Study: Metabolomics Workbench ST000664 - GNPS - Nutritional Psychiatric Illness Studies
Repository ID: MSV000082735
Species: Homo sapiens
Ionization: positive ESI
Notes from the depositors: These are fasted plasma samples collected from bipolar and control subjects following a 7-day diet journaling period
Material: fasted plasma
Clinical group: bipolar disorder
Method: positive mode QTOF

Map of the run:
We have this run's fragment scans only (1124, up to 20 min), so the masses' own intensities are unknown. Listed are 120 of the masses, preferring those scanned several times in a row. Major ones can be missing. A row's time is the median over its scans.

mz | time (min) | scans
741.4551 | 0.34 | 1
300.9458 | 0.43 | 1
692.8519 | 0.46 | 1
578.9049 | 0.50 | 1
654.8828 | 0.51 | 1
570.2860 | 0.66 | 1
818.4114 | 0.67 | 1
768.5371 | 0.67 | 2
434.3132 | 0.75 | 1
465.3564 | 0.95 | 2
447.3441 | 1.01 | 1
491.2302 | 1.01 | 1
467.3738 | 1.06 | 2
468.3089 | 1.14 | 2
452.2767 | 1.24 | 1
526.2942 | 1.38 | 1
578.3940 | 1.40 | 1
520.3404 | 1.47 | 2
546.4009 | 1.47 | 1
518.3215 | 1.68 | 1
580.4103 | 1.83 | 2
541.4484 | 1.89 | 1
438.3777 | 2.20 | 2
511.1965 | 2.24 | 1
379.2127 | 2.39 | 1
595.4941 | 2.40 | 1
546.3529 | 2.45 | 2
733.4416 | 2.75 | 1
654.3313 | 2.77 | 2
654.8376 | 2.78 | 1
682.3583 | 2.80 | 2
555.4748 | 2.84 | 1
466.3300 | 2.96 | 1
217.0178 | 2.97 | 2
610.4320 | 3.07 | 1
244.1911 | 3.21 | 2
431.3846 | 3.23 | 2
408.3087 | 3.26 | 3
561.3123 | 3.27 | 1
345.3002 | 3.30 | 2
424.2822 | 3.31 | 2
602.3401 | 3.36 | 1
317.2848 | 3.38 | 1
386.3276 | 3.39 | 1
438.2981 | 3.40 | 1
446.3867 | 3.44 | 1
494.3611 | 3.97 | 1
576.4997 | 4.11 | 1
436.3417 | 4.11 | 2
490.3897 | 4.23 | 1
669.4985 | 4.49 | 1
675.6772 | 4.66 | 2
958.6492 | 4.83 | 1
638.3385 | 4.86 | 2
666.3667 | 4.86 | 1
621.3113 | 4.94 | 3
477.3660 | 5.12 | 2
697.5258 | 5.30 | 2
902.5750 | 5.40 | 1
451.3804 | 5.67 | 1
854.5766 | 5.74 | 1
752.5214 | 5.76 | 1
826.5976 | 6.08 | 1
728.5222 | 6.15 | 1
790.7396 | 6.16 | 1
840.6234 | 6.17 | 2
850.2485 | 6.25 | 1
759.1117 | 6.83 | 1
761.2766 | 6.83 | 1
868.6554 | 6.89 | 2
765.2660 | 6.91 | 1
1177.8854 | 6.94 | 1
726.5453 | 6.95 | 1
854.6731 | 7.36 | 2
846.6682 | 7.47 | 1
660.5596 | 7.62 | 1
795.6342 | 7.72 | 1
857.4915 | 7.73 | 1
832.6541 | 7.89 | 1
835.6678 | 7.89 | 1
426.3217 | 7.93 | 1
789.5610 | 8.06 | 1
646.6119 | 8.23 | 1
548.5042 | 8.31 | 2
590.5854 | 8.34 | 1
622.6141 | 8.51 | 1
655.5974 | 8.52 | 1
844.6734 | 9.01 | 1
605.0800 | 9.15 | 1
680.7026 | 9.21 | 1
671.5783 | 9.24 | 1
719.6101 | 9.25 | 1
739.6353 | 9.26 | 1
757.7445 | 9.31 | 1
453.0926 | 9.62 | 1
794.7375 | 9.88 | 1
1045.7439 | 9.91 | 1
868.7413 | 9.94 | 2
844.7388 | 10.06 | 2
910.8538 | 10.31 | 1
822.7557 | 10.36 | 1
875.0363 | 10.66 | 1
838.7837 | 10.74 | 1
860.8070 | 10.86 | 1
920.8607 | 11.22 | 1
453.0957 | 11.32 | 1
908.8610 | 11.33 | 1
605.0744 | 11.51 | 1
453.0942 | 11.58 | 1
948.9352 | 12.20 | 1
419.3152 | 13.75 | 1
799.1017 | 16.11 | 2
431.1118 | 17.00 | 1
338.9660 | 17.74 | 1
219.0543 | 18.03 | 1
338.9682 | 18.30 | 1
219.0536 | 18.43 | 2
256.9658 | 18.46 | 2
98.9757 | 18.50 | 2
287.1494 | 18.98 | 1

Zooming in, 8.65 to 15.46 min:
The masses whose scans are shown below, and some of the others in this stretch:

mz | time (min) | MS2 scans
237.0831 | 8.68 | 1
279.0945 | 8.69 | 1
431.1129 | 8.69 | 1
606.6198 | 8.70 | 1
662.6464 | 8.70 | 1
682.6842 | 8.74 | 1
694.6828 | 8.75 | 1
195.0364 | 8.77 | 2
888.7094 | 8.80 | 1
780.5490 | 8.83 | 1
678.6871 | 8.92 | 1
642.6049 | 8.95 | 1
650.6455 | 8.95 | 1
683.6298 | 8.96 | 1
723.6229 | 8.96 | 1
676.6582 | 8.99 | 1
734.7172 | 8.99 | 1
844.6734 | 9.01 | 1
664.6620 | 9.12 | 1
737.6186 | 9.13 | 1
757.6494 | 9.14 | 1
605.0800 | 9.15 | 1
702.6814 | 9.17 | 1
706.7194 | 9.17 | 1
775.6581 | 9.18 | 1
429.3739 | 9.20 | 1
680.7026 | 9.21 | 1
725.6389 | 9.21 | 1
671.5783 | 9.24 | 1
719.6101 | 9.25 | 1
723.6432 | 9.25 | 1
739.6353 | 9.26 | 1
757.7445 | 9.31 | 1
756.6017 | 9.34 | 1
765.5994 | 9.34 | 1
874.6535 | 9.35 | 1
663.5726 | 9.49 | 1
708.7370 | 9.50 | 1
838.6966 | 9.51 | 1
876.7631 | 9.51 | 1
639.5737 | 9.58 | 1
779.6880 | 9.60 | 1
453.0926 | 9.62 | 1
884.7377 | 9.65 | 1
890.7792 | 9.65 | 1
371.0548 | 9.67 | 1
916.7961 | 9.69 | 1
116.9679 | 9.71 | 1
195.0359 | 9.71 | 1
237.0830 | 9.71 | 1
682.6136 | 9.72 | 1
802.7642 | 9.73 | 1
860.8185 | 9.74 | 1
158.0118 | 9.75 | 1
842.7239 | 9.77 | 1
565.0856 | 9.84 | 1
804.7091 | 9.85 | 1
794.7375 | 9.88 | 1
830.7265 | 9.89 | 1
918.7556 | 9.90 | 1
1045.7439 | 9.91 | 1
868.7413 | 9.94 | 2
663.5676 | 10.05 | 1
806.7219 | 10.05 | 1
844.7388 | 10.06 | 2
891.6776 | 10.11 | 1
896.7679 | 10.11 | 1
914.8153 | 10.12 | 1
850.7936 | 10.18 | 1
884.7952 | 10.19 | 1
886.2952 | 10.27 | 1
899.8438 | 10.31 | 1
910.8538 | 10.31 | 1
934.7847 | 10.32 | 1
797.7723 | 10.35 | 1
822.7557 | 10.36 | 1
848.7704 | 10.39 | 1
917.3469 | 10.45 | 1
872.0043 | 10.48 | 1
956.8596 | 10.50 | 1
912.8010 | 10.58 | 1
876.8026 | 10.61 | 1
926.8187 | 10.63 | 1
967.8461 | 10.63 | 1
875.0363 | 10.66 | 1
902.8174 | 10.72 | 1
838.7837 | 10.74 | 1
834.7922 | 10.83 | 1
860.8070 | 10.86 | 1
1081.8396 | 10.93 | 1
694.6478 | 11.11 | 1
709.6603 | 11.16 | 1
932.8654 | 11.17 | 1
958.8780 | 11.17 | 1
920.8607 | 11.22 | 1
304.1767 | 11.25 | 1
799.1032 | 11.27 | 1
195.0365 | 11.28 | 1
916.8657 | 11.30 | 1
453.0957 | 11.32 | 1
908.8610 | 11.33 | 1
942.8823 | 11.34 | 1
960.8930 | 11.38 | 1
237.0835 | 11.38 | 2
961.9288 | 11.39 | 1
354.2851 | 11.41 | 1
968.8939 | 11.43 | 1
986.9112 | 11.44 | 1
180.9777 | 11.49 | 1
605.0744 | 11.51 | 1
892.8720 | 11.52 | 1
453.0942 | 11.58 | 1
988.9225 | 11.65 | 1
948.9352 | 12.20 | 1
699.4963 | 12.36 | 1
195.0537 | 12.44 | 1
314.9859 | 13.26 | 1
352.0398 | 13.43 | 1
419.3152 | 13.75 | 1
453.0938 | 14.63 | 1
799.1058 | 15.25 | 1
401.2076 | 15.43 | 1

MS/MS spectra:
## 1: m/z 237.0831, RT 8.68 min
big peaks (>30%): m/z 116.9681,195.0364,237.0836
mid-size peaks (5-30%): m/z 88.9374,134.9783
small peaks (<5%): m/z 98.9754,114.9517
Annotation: Reads as inorganic or metal-containing ion. Confidence 0.93.

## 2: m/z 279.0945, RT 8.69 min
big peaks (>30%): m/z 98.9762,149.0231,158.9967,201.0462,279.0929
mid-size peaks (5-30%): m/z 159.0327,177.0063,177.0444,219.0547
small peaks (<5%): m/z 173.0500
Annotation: Ion formula C18H16OP+; adduct and structure open. Much of the strong signal is not assigned to this ion.

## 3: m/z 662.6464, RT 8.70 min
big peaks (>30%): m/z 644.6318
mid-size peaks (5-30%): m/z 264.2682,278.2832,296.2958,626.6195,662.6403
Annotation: Tentatively the lipid Cer 43:2;O2 (C43H83NO3, [M+H]+). Confidence 0.59.

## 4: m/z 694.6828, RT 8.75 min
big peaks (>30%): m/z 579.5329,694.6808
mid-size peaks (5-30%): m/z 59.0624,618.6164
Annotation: Reads as inorganic or metal-containing ion. Confidence 0.80.

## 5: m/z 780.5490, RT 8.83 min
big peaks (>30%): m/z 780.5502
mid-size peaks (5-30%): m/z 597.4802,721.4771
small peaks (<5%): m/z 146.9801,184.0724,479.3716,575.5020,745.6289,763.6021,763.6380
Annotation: Precursor loses C3H9N to 721.4771. No formula scored well. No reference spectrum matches.

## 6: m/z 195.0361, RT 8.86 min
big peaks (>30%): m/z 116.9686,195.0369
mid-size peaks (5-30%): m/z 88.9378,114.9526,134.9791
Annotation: Reads as inorganic or metal-containing ion. Confidence 0.80.

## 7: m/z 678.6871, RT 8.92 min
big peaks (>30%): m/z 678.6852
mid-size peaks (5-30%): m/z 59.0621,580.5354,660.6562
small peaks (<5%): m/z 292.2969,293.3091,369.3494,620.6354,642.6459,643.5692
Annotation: Reads as inorganic or metal-containing ion. Confidence 0.80.

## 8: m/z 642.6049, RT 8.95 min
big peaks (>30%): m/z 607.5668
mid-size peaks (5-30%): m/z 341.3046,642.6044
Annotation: Precursor loses H2O + NH3 to 607.5668. Tentative composition C39H80NO5+.

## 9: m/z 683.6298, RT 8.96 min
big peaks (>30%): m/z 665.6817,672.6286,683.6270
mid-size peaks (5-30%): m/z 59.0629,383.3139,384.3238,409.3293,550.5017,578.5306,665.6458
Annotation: Tentative composition C41H83N2O5+. Another ion of the same compound would help confirm this.

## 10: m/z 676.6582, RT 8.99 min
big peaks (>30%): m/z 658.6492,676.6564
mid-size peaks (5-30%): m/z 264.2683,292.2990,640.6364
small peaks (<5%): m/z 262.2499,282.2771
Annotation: Precursor loses H2O to 658.6492, 2 H2O to 640.6364. Tentatively the lipid Cer 44:2;O2 (C44H85NO3, [M+H]+). Confidence 0.99.

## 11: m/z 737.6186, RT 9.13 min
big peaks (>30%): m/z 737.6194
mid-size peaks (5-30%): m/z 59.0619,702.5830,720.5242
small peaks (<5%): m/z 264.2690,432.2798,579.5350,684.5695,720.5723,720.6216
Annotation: Precursor loses H2O + NH3 to 702.5830. Tentative composition C47H81N2O4+. Another ion of the same compound would help confirm this.

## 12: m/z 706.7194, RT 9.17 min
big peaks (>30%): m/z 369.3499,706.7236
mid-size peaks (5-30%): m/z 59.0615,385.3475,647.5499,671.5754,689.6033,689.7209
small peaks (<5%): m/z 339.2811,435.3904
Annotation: Small ions: 59.0615 C2H7N2+. No formula scored well. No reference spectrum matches.

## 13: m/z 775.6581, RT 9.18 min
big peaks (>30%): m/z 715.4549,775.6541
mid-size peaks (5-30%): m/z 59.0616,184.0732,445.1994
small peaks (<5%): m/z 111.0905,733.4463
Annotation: Tentative composition C47H87N2O6+. Another ion of the same compound would help confirm this.

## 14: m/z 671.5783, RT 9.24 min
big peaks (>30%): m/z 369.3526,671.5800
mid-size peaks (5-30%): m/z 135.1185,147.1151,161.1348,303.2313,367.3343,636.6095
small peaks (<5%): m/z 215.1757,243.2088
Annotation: Tentatively the lipid CE 18:2 (C45H76O2, [M+Na]+). A better scan would help confirm this. Confidence 0.63.

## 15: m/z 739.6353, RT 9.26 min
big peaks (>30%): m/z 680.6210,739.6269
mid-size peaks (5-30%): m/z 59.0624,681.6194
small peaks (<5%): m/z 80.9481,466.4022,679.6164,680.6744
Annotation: Candidate ion formulas, none certain: C47H83N2O4+ 0.09. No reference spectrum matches.

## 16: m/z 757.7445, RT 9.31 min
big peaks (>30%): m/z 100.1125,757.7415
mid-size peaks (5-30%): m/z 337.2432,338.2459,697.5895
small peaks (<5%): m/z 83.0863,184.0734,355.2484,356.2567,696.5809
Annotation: Small ions: 100.1125 C6H14N+, 83.0863 C6H11+. No formula scored well. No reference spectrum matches.

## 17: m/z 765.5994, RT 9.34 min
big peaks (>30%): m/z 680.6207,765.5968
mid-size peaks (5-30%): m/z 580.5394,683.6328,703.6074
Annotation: Tentative composition C47H82NaO6+. Another ion of the same compound would help confirm this. Much of the strong signal is not assigned to this ion.

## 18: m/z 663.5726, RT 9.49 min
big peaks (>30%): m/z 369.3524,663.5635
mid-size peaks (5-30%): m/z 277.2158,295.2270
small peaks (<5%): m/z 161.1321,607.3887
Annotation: Candidate ion formulas, none certain: C45H75O3+ 0.51. The first would be C45H74O3 as [M+H]+. Under C45H75O3+: assigned ions: 369.3524 C27H45+, 295.2270 C18H31O3+, 277.2158 C18H29O2+. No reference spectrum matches.

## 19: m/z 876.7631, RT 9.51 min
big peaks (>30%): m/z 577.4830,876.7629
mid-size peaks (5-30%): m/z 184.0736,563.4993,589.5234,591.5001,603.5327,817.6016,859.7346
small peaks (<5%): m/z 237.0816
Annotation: Precursor loses NH3 to 859.7346. Tentative composition C54H102NO7+. Confidence 0.54.

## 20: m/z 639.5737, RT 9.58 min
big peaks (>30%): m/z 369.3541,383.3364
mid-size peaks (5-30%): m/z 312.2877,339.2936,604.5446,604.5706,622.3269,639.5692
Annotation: Tentative composition C43H75O3+. Another ion of the same compound would help confirm this.

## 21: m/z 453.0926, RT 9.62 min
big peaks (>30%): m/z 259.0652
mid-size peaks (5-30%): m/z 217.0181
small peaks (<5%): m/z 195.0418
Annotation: Candidate ion formulas, none certain: C14H23N4O9P2+ 0.11. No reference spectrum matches.

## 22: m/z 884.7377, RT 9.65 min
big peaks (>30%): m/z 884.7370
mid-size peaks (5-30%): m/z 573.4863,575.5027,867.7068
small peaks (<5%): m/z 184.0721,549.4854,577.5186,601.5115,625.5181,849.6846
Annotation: Tentative composition C55H98NO7+.

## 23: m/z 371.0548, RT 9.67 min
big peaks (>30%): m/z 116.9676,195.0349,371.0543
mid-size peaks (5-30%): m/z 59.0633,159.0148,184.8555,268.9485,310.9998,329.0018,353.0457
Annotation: Reads as metal adduct ion. Confidence 0.78.

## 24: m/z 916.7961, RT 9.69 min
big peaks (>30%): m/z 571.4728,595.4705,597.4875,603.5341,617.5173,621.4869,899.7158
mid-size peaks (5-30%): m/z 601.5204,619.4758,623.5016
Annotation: Ion formula C57H106NO7+; adduct and structure open. A better scan would help confirm this.

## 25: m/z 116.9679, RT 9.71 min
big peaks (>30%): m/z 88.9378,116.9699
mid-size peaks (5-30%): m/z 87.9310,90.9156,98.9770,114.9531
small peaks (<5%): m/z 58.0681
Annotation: Reads as inorganic or metal-containing ion. Confidence 0.80.

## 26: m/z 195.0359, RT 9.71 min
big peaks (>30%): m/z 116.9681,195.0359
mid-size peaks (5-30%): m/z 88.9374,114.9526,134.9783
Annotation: Reads as inorganic or metal-containing ion. Confidence 0.80.

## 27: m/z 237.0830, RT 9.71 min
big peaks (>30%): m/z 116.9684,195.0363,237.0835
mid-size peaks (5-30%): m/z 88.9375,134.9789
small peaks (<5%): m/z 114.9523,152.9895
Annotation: Reads as inorganic or metal-containing ion. Confidence 0.93.

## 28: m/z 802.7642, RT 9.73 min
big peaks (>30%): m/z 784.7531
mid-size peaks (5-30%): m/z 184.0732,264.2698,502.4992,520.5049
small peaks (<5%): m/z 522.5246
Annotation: Precursor loses H2O to 784.7531. Peaks explained: 784.7531 C52H98NO3+, 522.5246 C34H68NO2+, 502.4992 C34H64NO+, 264.2698 C18H34N+. [M+H]+ of C52H99NO4; a weak lead is CCCCCCCCC=CCCCCCCCC(=O)OCC(NC(=O)CCCCCCCCCCCCCCC)C(O)C=CCCCCCCCCCCCCC or something close to it. Confidence 0.51.

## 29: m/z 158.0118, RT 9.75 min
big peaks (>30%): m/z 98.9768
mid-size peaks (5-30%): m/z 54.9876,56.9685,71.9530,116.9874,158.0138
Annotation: Reads as inorganic or metal-containing ion. Confidence 0.80.

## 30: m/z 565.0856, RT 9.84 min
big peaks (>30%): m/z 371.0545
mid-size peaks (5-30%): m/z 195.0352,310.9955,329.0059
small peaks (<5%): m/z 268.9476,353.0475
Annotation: Candidate ion formulas, none certain: C16H27N2O16P2+ 0.12. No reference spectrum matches.

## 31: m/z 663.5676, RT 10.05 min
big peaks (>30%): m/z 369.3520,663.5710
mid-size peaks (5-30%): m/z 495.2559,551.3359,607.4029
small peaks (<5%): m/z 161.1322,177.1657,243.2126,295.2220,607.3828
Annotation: Tentative composition C45H75O3+. Another ion of the same compound would help confirm this. Confidence 0.84.

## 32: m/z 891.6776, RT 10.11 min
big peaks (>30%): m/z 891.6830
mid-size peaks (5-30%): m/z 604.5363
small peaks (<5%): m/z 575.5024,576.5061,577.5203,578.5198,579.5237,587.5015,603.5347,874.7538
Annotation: Tentative composition C55H96KO6+.

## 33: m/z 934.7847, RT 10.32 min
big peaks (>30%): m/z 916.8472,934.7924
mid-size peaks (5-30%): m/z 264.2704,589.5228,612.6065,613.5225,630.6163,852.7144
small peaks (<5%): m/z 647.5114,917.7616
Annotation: Precursor loses NH3 to 917.7616. Fragments: 852.7144 C54H94NO6+, 630.6163 C42H80NO2+, 589.5228 C38H69O4+. Tentative composition C60H104NO6+. Confidence 0.66.

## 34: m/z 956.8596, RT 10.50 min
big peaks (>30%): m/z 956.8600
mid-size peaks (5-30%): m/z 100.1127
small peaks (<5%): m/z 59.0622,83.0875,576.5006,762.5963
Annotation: Tentative composition C61H114NO6+. A better scan would help confirm this. Confidence 0.75.

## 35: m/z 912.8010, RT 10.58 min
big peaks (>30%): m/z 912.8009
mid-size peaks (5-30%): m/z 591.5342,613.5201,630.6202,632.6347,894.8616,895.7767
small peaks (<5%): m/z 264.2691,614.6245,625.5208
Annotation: Precursor loses NH3 to 895.7767. Ion formula C58H106NO6+; adduct and structure open. Confidence 0.99. Class: Glycerolipids.

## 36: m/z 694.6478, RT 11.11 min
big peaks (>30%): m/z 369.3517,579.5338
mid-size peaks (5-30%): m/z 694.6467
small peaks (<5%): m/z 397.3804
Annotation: Ion formula C47H84NO2+; adduct and structure open. A better scan would help confirm this.

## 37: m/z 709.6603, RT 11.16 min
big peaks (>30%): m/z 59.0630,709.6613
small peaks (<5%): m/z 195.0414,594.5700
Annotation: Tentative composition C47H85N2O2+. Another ion of the same compound would help confirm this.

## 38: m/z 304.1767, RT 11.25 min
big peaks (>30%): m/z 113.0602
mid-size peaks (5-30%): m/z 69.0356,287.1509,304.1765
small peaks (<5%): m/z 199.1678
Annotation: Precursor loses NH3 to 287.1509. Fragments: 287.1509 C14H23O6+, 113.0602 C6H9O2+. Likely C=C(C)C(=O)OCCOCCOCCOC(=O)C(=C)C (C14H22O6, [M+NH4]+). Confidence 0.79. Class: Carboxylic acids and derivatives.
Chance of each structure for C14H22O6 [M+NH4]+: C=C(C)C(=O)OCCOCCOCCOC(=O)C(=C)C: 79%; other: 21%

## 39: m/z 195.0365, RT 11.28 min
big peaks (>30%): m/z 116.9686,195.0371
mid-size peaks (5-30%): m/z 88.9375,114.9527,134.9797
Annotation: Reads as inorganic or metal-containing ion. Confidence 0.80.

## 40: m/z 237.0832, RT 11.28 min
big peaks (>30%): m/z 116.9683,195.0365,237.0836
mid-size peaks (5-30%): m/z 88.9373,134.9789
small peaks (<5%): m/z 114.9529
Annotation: Reads as inorganic or metal-containing ion. Confidence 0.93.

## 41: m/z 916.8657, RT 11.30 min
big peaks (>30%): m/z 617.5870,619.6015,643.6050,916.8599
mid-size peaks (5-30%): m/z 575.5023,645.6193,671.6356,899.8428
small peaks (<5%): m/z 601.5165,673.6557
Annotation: Precursor loses NH3 to 899.8428. No formula scored well. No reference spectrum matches. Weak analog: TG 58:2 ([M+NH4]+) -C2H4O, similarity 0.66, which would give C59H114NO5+.

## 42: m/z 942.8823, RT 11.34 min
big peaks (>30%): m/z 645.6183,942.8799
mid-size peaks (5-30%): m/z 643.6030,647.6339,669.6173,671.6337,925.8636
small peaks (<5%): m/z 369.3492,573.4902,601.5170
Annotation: Peaks explained: 925.8636 C61H113O5+, 669.6173 C45H81O3+, 645.6183 C43H81O3+, 643.6030 C43H79O3+. Tentative composition C61H116NO5+.

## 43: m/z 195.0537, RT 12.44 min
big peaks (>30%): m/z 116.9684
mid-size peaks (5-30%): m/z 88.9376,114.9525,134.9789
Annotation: Reads as inorganic or metal-containing ion. Confidence 0.80.

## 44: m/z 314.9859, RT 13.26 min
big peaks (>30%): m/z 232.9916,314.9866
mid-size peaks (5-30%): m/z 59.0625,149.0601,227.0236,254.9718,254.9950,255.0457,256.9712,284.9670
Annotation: No formula scored well. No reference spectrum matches.

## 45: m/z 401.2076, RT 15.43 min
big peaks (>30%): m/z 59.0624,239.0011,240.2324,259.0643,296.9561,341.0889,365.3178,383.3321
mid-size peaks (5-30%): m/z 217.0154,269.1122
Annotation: No formula scored well. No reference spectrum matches.

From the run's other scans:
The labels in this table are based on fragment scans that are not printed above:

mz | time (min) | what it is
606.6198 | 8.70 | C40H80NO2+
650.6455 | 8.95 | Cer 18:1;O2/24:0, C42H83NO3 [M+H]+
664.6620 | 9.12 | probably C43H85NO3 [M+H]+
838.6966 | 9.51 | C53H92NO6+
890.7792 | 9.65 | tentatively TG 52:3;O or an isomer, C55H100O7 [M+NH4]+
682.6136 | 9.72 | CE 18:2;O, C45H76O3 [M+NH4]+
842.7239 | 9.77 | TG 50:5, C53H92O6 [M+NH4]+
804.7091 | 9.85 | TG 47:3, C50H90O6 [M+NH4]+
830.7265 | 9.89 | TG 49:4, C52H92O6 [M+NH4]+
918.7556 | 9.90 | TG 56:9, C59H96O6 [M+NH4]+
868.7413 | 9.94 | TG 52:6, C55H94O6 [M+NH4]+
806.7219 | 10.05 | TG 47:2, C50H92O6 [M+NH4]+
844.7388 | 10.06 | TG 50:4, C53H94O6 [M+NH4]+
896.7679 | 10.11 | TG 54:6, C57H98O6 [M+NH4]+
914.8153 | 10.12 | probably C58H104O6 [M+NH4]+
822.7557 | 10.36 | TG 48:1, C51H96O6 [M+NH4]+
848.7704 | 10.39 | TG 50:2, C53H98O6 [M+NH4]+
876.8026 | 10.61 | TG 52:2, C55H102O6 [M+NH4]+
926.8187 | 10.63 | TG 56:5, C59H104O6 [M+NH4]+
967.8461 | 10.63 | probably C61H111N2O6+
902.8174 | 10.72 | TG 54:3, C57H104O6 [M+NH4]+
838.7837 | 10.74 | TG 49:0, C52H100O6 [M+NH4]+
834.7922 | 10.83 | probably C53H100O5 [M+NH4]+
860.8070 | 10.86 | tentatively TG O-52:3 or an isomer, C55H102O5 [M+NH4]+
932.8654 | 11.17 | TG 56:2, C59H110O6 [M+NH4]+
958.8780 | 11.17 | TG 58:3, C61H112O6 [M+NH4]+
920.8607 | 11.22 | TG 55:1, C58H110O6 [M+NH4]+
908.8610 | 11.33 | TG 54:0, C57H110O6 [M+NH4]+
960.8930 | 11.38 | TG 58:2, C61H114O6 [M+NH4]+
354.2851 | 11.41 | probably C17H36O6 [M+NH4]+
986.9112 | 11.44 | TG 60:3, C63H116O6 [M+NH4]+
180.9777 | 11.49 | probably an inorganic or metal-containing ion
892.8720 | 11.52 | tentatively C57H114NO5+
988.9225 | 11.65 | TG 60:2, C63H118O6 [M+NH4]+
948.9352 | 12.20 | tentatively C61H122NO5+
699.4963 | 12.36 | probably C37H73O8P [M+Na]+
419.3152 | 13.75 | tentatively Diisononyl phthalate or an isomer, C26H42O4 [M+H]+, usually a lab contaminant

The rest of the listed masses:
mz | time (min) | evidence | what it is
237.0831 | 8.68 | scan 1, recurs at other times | probably an inorganic or metal-containing ion (perhaps background, or a peak's tail)
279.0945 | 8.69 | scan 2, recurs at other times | probably C18H16OP+ (the spectrum may be mixed) (perhaps background, or a peak's tail)
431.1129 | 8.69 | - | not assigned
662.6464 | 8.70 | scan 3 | tentatively Cer 43:2;O2, C43H83NO3 [M+H]+
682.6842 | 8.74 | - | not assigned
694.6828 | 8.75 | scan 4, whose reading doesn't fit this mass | not assigned
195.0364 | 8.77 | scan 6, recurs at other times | probably an inorganic or metal-containing ion (perhaps background, or a peak's tail)
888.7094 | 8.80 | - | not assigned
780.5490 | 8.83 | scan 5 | not assigned
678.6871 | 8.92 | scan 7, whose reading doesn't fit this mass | not assigned
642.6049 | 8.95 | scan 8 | tentatively C39H80NO5+
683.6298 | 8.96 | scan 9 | tentatively C41H83N2O5+
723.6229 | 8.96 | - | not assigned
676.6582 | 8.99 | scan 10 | tentatively Cer 44:2;O2, C44H85NO3 [M+H]+
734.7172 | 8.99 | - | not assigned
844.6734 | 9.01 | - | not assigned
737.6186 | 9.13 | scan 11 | tentatively C47H81N2O4+
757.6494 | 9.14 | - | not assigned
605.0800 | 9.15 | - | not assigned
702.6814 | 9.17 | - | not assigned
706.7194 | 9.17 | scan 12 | not assigned
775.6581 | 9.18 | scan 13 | tentatively C47H87N2O6+
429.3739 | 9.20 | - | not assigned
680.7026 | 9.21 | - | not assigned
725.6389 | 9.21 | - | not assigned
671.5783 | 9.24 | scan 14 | tentatively CE 18:2, C45H76O2 [M+Na]+
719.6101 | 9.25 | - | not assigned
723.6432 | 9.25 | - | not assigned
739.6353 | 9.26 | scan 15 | not assigned
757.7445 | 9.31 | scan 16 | not assigned
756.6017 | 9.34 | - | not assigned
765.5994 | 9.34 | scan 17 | tentatively C47H82NaO6+ (the spectrum may be mixed)
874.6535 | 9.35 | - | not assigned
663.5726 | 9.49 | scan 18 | not assigned
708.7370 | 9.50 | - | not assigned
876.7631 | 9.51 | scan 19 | tentatively C54H102NO7+
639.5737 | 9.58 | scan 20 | tentatively C43H75O3+
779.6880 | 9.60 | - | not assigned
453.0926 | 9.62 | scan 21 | not assigned
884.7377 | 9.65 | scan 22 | tentatively C55H98NO7+
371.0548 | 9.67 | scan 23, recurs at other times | probably a metal adduct ion (perhaps background, or a peak's tail)
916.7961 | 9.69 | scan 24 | probably C57H106NO7+
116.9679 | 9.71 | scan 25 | probably an inorganic or metal-containing ion
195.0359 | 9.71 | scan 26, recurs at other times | probably an inorganic or metal-containing ion (perhaps background, or a peak's tail)
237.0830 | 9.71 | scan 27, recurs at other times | probably an inorganic or metal-containing ion (perhaps background, or a peak's tail)
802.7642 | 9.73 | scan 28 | tentatively CCCCCCCCC=CCCCCCCCC(=O)OCC(NC(=O)CCCCCCCCCCCCCCC)C(O)C=CCCCCCCCCCCCCC or an isomer, C52H99NO4 [M+H]+
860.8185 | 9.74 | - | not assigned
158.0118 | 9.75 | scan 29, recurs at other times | probably an inorganic or metal-containing ion (perhaps background, or a peak's tail)
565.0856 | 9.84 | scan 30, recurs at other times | not assigned (perhaps background, or a peak's tail)
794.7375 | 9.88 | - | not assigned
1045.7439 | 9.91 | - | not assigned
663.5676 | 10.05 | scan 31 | tentatively C45H75O3+
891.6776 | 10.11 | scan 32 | tentatively C55H96KO6+
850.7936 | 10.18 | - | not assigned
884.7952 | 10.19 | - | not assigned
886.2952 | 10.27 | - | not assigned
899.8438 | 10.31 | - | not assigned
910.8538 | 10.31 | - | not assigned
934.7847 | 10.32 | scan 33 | tentatively C60H104NO6+
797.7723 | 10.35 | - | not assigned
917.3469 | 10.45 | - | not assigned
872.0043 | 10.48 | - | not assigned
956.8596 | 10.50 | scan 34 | tentatively C61H114NO6+
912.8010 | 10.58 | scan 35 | C58H106NO6+
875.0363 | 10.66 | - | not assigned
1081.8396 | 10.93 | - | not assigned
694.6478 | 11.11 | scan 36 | probably C47H84NO2+
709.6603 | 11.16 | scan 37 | tentatively C47H85N2O2+
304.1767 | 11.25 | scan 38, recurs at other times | likely C=C(C)C(=O)OCCOCCOCCOC(=O)C(=C)C, C14H22O6 [M+NH4]+, usually a lab contaminant (perhaps background, or a peak's tail)
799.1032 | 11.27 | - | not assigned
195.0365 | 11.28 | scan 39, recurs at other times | probably an inorganic or metal-containing ion (perhaps background, or a peak's tail)
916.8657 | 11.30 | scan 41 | not assigned
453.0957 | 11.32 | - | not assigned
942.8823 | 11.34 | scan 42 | tentatively C61H116NO5+
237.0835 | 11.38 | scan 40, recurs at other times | probably an inorganic or metal-containing ion (perhaps background, or a peak's tail)
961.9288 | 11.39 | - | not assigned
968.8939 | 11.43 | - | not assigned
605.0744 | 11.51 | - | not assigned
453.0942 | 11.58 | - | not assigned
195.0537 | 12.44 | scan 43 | probably an inorganic or metal-containing ion
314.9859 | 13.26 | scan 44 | not assigned
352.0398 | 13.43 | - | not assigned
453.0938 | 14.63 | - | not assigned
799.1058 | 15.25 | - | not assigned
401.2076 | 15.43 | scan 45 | not assigned